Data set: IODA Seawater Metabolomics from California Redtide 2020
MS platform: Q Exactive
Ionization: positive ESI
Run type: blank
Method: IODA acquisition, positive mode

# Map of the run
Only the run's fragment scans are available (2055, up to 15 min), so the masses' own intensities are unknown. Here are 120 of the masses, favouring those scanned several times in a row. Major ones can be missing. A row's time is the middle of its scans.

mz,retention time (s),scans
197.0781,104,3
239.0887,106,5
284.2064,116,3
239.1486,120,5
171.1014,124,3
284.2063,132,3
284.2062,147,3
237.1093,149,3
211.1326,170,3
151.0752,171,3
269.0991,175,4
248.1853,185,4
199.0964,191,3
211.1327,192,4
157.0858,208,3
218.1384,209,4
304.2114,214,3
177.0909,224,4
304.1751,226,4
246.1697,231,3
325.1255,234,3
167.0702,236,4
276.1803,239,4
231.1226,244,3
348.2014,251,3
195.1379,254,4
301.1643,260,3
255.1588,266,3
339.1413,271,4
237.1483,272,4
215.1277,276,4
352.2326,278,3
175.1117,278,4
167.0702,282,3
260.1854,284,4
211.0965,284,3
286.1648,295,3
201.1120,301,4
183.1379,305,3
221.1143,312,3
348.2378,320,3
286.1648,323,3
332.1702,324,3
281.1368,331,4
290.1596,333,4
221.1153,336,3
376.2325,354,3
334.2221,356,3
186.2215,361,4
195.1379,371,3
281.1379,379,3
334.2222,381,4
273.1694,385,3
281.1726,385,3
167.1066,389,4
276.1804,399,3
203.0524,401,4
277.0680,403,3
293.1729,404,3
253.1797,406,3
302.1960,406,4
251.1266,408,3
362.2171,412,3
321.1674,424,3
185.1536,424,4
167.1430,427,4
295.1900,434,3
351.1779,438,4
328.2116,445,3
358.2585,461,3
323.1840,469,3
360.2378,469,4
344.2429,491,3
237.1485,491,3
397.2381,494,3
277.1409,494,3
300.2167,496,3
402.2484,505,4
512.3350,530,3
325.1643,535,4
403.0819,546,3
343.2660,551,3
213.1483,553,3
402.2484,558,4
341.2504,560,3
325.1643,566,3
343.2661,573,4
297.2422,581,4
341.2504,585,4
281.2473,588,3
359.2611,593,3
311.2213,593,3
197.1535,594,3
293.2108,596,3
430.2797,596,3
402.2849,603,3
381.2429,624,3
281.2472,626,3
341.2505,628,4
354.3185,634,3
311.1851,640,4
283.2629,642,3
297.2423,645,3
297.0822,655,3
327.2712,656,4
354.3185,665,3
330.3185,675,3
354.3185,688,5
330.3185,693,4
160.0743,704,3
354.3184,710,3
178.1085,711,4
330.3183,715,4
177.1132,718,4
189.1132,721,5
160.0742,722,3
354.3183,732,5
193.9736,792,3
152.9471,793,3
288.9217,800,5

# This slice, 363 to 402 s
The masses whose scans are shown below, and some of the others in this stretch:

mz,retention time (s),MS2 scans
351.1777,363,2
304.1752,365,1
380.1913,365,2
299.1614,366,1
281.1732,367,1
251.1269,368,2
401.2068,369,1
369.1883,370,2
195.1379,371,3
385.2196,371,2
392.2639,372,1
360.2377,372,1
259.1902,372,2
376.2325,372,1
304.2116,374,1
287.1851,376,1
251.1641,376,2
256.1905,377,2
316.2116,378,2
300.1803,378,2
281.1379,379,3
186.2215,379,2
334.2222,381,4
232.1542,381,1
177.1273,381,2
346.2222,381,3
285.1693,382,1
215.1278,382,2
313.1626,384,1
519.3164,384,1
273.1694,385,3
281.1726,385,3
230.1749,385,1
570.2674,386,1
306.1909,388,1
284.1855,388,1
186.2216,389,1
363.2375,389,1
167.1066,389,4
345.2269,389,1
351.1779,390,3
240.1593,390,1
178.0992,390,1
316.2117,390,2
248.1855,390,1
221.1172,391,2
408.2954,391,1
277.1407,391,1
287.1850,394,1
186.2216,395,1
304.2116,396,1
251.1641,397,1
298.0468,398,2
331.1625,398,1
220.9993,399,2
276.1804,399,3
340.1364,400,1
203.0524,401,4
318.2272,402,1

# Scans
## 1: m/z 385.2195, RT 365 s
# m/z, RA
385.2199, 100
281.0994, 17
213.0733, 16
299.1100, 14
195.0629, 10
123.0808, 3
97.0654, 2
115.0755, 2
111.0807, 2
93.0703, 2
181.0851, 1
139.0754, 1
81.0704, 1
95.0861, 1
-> Ion formula probably C18H34NaO7+.
Peak assignments:
  385.2199 precursor
  299.1100 C12H20NaO7+
  213.0733 C8H14NaO5+
  195.0629 C8H12NaO4+
  181.0851 C8H14NaO3+
  139.0754 C8H11O2+
  115.0755 C6H11O2+
  111.0807 C7H11O+
  97.0654 C6H9O+
  95.0861 C7H11+
  93.0703 C7H9+
  81.0704 C6H9+
Candidates for C18H34O7 [M+Na]+, with the chance of each:
  CCCCCCCCCC(=O)OCC1OC(OCC)C(O)C(O)C1O: 0.18
  CCCCCCCCCC(=O)OCC(O)C1OC(OCC)C(O)C1O: 0.05
  2-[1-(1,1-dibutoxyethoxy)ethyl]hexanedioic acid, CCCCOC(C)(OCCCC)OC(C)C(CCCC(=O)O)C(=O)O: 0.05
  not listed: 0.72

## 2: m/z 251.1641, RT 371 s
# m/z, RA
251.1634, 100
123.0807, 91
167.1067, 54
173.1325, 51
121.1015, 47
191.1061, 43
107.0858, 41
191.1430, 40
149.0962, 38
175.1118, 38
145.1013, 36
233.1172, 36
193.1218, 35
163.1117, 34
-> The ion is C15H23O3+.
Peak assignments:
  251.1634 precursor
  191.1430 C13H19O+
  175.1118 C12H15O+
  173.1325 C13H17+
  167.1067 C10H15O2+
  163.1117 C11H15O+
  149.0962 C10H13O+
  145.1013 C11H13+
  107.0858 C8H11+

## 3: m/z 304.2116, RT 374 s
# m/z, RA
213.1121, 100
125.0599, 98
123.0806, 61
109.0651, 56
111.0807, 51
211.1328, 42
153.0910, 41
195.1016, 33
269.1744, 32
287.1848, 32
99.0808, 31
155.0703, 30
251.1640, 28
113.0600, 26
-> C15H30NO5+; most likely C15H26O5 as [M+NH4]+. No structure assigned.
Peak assignments:
  251.1640 C15H23O3+
  211.1328 C12H19O3+
  155.0703 C8H11O3+
  153.0910 C9H13O2+
  125.0599 C7H9O2+
  113.0600 C6H9O2+
  111.0807 C7H11O+
  109.0651 C7H9O+
  99.0808 C6H11O+

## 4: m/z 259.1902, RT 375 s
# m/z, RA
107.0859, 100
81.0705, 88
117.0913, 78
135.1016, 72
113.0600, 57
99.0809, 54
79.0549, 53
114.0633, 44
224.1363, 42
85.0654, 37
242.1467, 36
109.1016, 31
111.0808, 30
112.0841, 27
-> C14H27O4+; most likely C14H26O4 as [M+H]+. No structure assigned.
Peak assignments:
  135.1016 C6H15O3+
  117.0913 C6H13O2+
  113.0600 C6H9O2+
  111.0808 C7H11O+
  109.1016 C8H13+
  107.0859 C8H11+
  99.0809 C6H11O+
  85.0654 C5H9O+
  81.0705 C6H9+
  79.0549 C6H7+

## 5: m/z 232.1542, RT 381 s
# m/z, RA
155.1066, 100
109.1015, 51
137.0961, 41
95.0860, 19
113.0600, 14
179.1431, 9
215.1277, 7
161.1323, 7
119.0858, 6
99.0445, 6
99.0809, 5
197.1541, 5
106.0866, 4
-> The ion is C11H22NO4+.
Peak assignments:
  215.1277 C11H19O4+
  155.1066 C9H15O2+
  119.0858 C9H11+
  113.0600 C6H9O2+
  109.1015 C8H13+
  99.0809 C6H11O+
  99.0445 C5H7O2+
  95.0860 C7H11+

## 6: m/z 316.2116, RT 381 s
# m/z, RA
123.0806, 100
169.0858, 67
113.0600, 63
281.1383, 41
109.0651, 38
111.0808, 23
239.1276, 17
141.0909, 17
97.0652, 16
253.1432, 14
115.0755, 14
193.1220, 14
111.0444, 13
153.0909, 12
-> C16H30NO5+; most likely C16H26O5 as [M+NH4]+. No structure assigned.
Peak assignments:
  253.1432 C14H21O4+
  239.1276 C13H19O4+
  169.0858 C9H13O3+
  153.0909 C9H13O2+
  141.0909 C8H13O2+
  115.0755 C6H11O2+
  113.0600 C6H9O2+
  111.0808 C7H11O+
  111.0444 C6H7O2+
  109.0651 C7H9O+
  97.0652 C6H9O+

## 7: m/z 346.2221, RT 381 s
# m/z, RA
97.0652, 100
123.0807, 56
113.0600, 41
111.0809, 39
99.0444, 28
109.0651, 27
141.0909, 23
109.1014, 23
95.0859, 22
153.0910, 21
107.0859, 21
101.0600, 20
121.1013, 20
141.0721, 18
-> C17H32NO6+; most likely C17H28O6 as [M+NH4]+. No structure assigned.
Peak assignments:
  153.0910 C9H13O2+
  141.0909 C8H13O2+
  113.0600 C6H9O2+
  111.0809 C7H11O+
  109.1014 C8H13+
  109.0651 C7H9O+
  107.0859 C8H11+
  101.0600 C5H9O2+
  99.0444 C5H7O2+
  97.0652 C6H9O+
  95.0859 C7H11+

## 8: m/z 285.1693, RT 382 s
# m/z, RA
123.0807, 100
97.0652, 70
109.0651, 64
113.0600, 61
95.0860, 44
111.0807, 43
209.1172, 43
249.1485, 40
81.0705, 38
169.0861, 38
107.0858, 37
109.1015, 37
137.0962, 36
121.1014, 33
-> The ion is C15H25O5+.
Peak assignments:
  249.1485 C15H21O3+
  209.1172 C12H17O3+
  169.0861 C9H13O3+
  113.0600 C6H9O2+
  111.0807 C7H11O+
  109.1015 C8H13+
  109.0651 C7H9O+
  107.0858 C8H11+
  97.0652 C6H9O+
  95.0860 C7H11+
  81.0705 C6H9+

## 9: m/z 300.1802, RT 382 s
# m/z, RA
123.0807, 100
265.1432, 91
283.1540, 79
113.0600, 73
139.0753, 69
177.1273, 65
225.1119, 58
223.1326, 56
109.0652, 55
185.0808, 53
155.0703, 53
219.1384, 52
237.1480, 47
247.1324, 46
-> C15H26NO5+; most likely C15H22O5 as [M+NH4]+. No structure assigned.
Peak assignments:
  283.1540 C15H23O5+
  265.1432 C15H21O4+
  219.1384 C14H19O2+
  185.0808 C9H13O4+
  177.1273 C12H17O+
  155.0703 C8H11O3+
  139.0753 C8H11O2+
  113.0600 C6H9O2+
  109.0652 C7H9O+

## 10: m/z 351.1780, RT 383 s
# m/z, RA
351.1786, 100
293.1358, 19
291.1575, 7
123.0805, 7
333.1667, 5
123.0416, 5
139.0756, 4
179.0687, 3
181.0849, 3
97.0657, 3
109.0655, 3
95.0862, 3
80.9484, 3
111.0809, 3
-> Ion formula probably C17H28NaO6+.
Peak assignments:
  351.1786 precursor
  293.1358 C14H22NaO5+
  291.1575 C15H24NaO4+
  181.0849 C8H14NaO3+
  179.0687 C8H12NaO3+
  139.0756 C8H11O2+
  123.0416 C5H8NaO2+
  111.0809 C7H11O+
  109.0655 C7H9O+
  97.0657 C6H9O+
  95.0862 C7H11+

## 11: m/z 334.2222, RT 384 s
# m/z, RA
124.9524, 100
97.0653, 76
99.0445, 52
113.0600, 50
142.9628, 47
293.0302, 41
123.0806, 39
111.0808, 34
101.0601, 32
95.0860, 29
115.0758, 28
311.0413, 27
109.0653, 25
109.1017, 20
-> Ion formula probably C16H32NO6+. This scan alone may not settle the call.
Peak assignments:
  115.0758 C6H11O2+
  113.0600 C6H9O2+
  111.0808 C7H11O+
  109.1017 C8H13+
  109.0653 C7H9O+
  101.0601 C5H9O2+
  99.0445 C5H7O2+
  97.0653 C6H9O+
  95.0860 C7H11+

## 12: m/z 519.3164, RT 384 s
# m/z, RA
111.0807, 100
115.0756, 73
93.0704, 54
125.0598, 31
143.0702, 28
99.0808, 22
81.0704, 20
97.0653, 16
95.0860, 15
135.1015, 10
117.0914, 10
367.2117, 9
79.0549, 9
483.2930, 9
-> Ion formula probably C26H47O10+.
Peak assignments:
  143.0702 C7H11O3+
  135.1015 C6H15O3+
  125.0598 C7H9O2+
  117.0914 C6H13O2+
  115.0756 C6H11O2+
  111.0807 C7H11O+
  99.0808 C6H11O+
  97.0653 C6H9O+
  95.0860 C7H11+
  93.0704 C7H9+
  81.0704 C6H9+
  79.0549 C6H7+

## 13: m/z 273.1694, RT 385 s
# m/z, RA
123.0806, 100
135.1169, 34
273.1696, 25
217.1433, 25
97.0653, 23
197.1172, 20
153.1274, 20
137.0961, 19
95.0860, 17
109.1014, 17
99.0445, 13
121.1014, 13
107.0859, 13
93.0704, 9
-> The ion is C14H25O5+.
Peak assignments:
  273.1696 precursor
  217.1433 C11H21O4+
  197.1172 C11H17O3+
  153.1274 C10H17O+
  135.1169 C10H15+
  109.1014 C8H13+
  107.0859 C8H11+
  99.0445 C5H7O2+
  97.0653 C6H9O+
  95.0860 C7H11+
  93.0704 C7H9+

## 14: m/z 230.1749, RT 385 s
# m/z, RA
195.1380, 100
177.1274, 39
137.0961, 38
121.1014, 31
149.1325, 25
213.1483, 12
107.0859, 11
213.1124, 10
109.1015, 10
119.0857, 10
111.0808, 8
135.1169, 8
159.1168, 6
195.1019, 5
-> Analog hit: gamma-Decalactone | CCCCCCC1CCC(=O)O1 | [M+NH4]+ | delta +42.0106 | +C2H2O. Likely C12H20O3, observed as [M+NH4]+. The link is tentative.
Peak assignments:
  213.1483 C12H21O3+
  195.1380 C12H19O2+
  177.1274 C12H17O+
  135.1169 C10H15+
  111.0808 C7H11O+
  109.1015 C8H13+
  107.0859 C8H11+

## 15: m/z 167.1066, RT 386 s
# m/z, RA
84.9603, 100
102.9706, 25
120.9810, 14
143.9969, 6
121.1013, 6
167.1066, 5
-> Ion formula probably C10H15O2+. Some main peaks are unassigned, so the spectrum may be mixed.

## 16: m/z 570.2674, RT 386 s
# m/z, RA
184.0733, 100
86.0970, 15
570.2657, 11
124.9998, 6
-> By mass alone: 86.0970 C5H12N+. Formula candidates: C29H41NNaO9+, score 0.51. Top candidate: [M+Na]+ of C29H41NO9. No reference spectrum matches.

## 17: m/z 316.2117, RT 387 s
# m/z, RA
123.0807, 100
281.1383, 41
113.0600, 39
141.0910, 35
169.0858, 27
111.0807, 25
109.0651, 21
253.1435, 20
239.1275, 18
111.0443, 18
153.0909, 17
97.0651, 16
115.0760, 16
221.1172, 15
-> C16H30NO5+; most likely C16H26O5 as [M+NH4]+. No structure assigned.
Peak assignments:
  253.1435 C14H21O4+
  221.1172 C13H17O3+
  169.0858 C9H13O3+
  153.0909 C9H13O2+
  141.0910 C8H13O2+
  115.0760 C6H11O2+
  113.0600 C6H9O2+
  111.0807 C7H11O+
  111.0443 C6H7O2+
  109.0651 C7H9O+
  97.0651 C6H9O+

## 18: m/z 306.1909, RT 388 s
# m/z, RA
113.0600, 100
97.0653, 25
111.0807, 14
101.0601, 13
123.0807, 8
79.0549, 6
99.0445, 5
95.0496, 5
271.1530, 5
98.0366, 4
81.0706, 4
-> C14H28NO6+; most likely C14H24O6 as [M+NH4]+. No structure assigned.
Peak assignments:
  113.0600 C6H9O2+
  111.0807 C7H11O+
  101.0601 C5H9O2+
  99.0445 C5H7O2+
  97.0653 C6H9O+
  95.0496 C6H7O+
  81.0706 C6H9+
  79.0549 C6H7+

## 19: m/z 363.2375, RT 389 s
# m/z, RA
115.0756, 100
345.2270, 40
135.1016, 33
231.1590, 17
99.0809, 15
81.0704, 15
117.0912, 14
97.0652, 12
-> C18H35O7+; most likely C18H34O7 as [M+H]+. No structure assigned. Likely class: Fatty Acyls.
Peak assignments:
  345.2270 C18H33O6+
  231.1590 C12H23O4+
  135.1016 C6H15O3+
  117.0912 C6H13O2+
  115.0756 C6H11O2+
  99.0809 C6H11O+
  97.0652 C6H9O+
  81.0704 C6H9+
Candidates for C18H34O7 [M+H]+, with the chance of each:
  CCC(CO)(COC(=O)CCCCCO)COC(=O)CCCCCO: 0.24
  not listed: 0.76

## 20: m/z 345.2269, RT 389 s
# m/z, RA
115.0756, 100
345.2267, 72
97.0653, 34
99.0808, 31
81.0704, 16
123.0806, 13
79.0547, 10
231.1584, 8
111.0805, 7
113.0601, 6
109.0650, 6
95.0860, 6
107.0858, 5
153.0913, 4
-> Elutes with scan 19, and together they fit one molecule, C18H34O7, as [M+H]+ there and [M+H-H2O]+ here. The ion is then C18H33O6+.
Peak assignments:
  345.2267 precursor
  153.0913 C9H13O2+
  115.0756 C6H11O2+
  113.0601 C6H9O2+
  111.0805 C7H11O+
  109.0650 C7H9O+
  107.0858 C8H11+
  99.0808 C6H11O+
  97.0653 C6H9O+
  95.0860 C7H11+
  81.0704 C6H9+
  79.0547 C6H7+

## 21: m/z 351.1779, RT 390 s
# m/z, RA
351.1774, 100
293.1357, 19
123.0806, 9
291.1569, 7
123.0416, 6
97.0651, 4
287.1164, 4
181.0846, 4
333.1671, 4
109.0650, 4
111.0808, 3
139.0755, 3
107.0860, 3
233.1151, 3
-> Ion formula probably C17H28NaO6+.
Peak assignments:
  351.1774 precursor
  333.1671 C17H26NaO5+
  293.1357 C14H22NaO5+
  291.1569 C15H24NaO4+
  233.1151 C12H18NaO3+
  181.0846 C8H14NaO3+
  139.0755 C8H11O2+
  123.0416 C5H8NaO2+
  111.0808 C7H11O+
  109.0650 C7H9O+
  107.0860 C8H11+
  97.0651 C6H9O+

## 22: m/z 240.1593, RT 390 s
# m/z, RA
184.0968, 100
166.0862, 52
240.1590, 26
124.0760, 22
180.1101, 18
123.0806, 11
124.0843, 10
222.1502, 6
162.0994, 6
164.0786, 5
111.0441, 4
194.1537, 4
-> C13H22NO3+; most likely C13H21NO3 as [M+H]+. No structure assigned.
Peak assignments:
  240.1590 precursor
  222.1502 C13H20NO2+
  194.1537 C12H20NO+
  184.0968 C9H14NO3+
  166.0862 C9H12NO2+
  124.0760 C7H10NO+
  111.0441 C6H7O2+

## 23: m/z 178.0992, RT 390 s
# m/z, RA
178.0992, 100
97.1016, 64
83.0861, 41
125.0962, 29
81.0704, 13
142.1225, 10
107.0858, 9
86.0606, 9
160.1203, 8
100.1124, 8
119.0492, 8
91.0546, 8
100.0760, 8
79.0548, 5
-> [M+H]+ of C8H16ClNO; best candidate, uncertain: 8-chlorooctanamide, NC(=O)CCCCCCCCl. Likely class: Fatty Acyls.
Peak assignments:
  178.0992 precursor
  142.1225 C8H16NO+
  100.1124 C6H14N+
  100.0760 C5H10NO+
  97.1016 C7H13+
  86.0606 C4H8NO+
  83.0861 C6H11+
  81.0704 C6H9+
  79.0548 C6H7+
Candidates for C8H16ClNO [M+H]+, with the chance of each:
  8-chlorooctanamide, NC(=O)CCCCCCCCl: 0.63
  not listed: 0.37

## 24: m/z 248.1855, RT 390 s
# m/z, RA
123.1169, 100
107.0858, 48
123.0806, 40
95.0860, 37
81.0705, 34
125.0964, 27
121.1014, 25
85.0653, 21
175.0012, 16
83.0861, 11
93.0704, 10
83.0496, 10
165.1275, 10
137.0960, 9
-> C12H26NO4+; most likely C12H22O4 as [M+NH4]+. No structure assigned.
Peak assignments:
  165.1275 C11H17O+
  125.0964 C8H13O+
  123.1169 C9H15+
  107.0858 C8H11+
  95.0860 C7H11+
  93.0704 C7H9+
  85.0653 C5H9O+
  83.0861 C6H11+
  83.0496 C5H7O+
  81.0705 C6H9+

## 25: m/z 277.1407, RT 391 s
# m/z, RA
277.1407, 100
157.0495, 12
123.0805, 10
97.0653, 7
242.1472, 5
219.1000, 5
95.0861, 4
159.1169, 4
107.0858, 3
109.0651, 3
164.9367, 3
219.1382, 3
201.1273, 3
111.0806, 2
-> Ion formula probably C14H22NaO4+.
Peak assignments:
  277.1407 precursor
  219.1382 C14H19O2+
  219.1000 C11H16NaO3+
  201.1273 C14H17O+
  159.1169 C12H15+
  157.0495 C7H9O4+
  111.0806 C7H11O+
  109.0651 C7H9O+
  107.0858 C8H11+
  97.0653 C6H9O+
  95.0861 C7H11+

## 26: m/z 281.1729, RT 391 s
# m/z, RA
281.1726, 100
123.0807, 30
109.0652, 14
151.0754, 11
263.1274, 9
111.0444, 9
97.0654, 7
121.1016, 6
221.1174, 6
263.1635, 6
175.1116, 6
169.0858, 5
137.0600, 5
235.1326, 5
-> Neutral losses: H2O to 263.1635, C2H6O to 235.1326. By mass alone: 97.0654 C6H9O+. Formula candidates: C10H26N4O3P+, score 0.44. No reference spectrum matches.

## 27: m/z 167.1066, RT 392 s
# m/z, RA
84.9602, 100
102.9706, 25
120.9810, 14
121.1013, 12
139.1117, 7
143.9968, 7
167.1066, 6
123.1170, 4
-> Ion formula probably C10H15O2+. Some main peaks are unassigned, so the spectrum may be mixed.

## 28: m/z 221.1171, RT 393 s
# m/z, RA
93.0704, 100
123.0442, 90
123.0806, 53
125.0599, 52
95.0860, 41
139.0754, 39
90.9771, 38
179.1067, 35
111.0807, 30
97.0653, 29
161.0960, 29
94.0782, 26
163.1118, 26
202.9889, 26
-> The ion is C13H17O3+.
Peak assignments:
  179.1067 C11H15O2+
  163.1118 C11H15O+
  161.0960 C11H13O+
  139.0754 C8H11O2+
  125.0599 C7H9O2+
  123.0442 C7H7O2+
  111.0807 C7H11O+
  97.0653 C6H9O+
  95.0860 C7H11+
  93.0704 C7H9+

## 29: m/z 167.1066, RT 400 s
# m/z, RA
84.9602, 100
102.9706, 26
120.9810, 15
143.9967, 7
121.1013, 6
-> Ion formula probably C10H15O2+. Some main peaks are unassigned, so the spectrum may be mixed.

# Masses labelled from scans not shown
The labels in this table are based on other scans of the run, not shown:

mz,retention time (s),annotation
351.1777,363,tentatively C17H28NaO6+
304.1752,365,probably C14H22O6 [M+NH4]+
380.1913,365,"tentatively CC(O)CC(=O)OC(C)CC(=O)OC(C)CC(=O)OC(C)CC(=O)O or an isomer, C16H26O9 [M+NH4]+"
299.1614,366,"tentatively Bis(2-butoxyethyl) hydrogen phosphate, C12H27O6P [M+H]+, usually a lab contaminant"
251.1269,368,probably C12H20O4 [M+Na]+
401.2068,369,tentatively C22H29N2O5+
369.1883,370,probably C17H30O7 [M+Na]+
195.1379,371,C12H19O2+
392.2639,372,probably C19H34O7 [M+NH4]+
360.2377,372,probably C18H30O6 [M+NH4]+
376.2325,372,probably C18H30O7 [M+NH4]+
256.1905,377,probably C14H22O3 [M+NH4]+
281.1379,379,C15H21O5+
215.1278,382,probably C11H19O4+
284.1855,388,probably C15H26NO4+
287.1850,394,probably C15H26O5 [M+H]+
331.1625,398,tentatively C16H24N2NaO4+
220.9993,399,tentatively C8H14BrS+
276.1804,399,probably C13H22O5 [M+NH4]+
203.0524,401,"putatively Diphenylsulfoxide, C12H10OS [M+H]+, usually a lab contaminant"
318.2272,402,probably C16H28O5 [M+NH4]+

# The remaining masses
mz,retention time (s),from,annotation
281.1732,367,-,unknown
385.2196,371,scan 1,tentatively C18H34NaO7+
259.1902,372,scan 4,probably C14H26O4 [M+H]+
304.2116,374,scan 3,probably C15H26O5 [M+NH4]+
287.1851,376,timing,probably [M+H]+ of the molecule that gives 304.2116 (C15H26O5)
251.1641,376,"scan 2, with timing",probably [M+H-2H2O]+ of the molecule that gives 304.2116 (C15H26O5)
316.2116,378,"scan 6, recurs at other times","probably C16H26O5 [M+NH4]+ (perhaps background, or a peak's tail)"
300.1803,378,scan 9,probably C15H22O5 [M+NH4]+
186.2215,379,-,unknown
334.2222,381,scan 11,tentatively C16H32NO6+
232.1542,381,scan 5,C11H22NO4+
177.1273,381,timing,probably [M+H-2H2O]+ of the molecule that gives 230.1749 (C12H20O3)
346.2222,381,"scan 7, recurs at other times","probably C17H28O6 [M+NH4]+ (perhaps background, or a peak's tail)"
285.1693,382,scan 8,C15H25O5+
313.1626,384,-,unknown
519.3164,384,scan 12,tentatively C26H47O10+
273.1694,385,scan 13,C14H25O5+
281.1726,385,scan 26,unknown
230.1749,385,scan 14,probably C12H20O3 [M+NH4]+
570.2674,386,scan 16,unknown
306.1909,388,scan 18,probably C14H24O6 [M+NH4]+
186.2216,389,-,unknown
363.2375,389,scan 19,probably C18H34O7 [M+H]+
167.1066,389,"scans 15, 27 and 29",tentatively C10H15O2+ (the spectrum may be mixed)
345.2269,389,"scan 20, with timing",probably [M+H-H2O]+ of the molecule that gives 363.2375 (C18H34O7)
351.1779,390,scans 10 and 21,tentatively C17H28NaO6+
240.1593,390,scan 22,probably C13H21NO3 [M+H]+
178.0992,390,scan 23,"tentatively 8-chlorooctanamide, C8H16ClNO [M+H]+"
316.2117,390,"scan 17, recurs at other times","probably C16H26O5 [M+NH4]+ (perhaps background, or a peak's tail)"
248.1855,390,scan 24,probably C12H22O4 [M+NH4]+
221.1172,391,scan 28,C13H17O3+
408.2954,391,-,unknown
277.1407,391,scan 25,tentatively C14H22NaO4+
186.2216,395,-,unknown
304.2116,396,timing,probably [M+NH4]+ of the molecule that gives 287.1850 (C15H26O5)
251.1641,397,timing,probably [M+H-2H2O]+ of the molecule that gives 287.1850 (C15H26O5)
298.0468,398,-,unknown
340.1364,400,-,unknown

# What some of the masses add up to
- At 374 s, 3 masses probably come from one molecule, C15H26O5: 304.2116 [M+NH4]+, 287.1851 [M+H]+ and 251.1641 [M+H-2H2O]+.
- At 385 s, 2 masses probably come from one molecule, C12H20O3: 230.1749 [M+NH4]+ and 177.1273 [M+H-2H2O]+.
- At 389 s, 2 masses probably come from one molecule, C18H34O7: 363.2375 [M+H]+ and 345.2269 [M+H-H2O]+.
- At 394 s, 3 masses probably come from one molecule, C15H26O5: 287.1850 [M+H]+, 304.2116 [M+NH4]+ and 251.1641 [M+H-2H2O]+.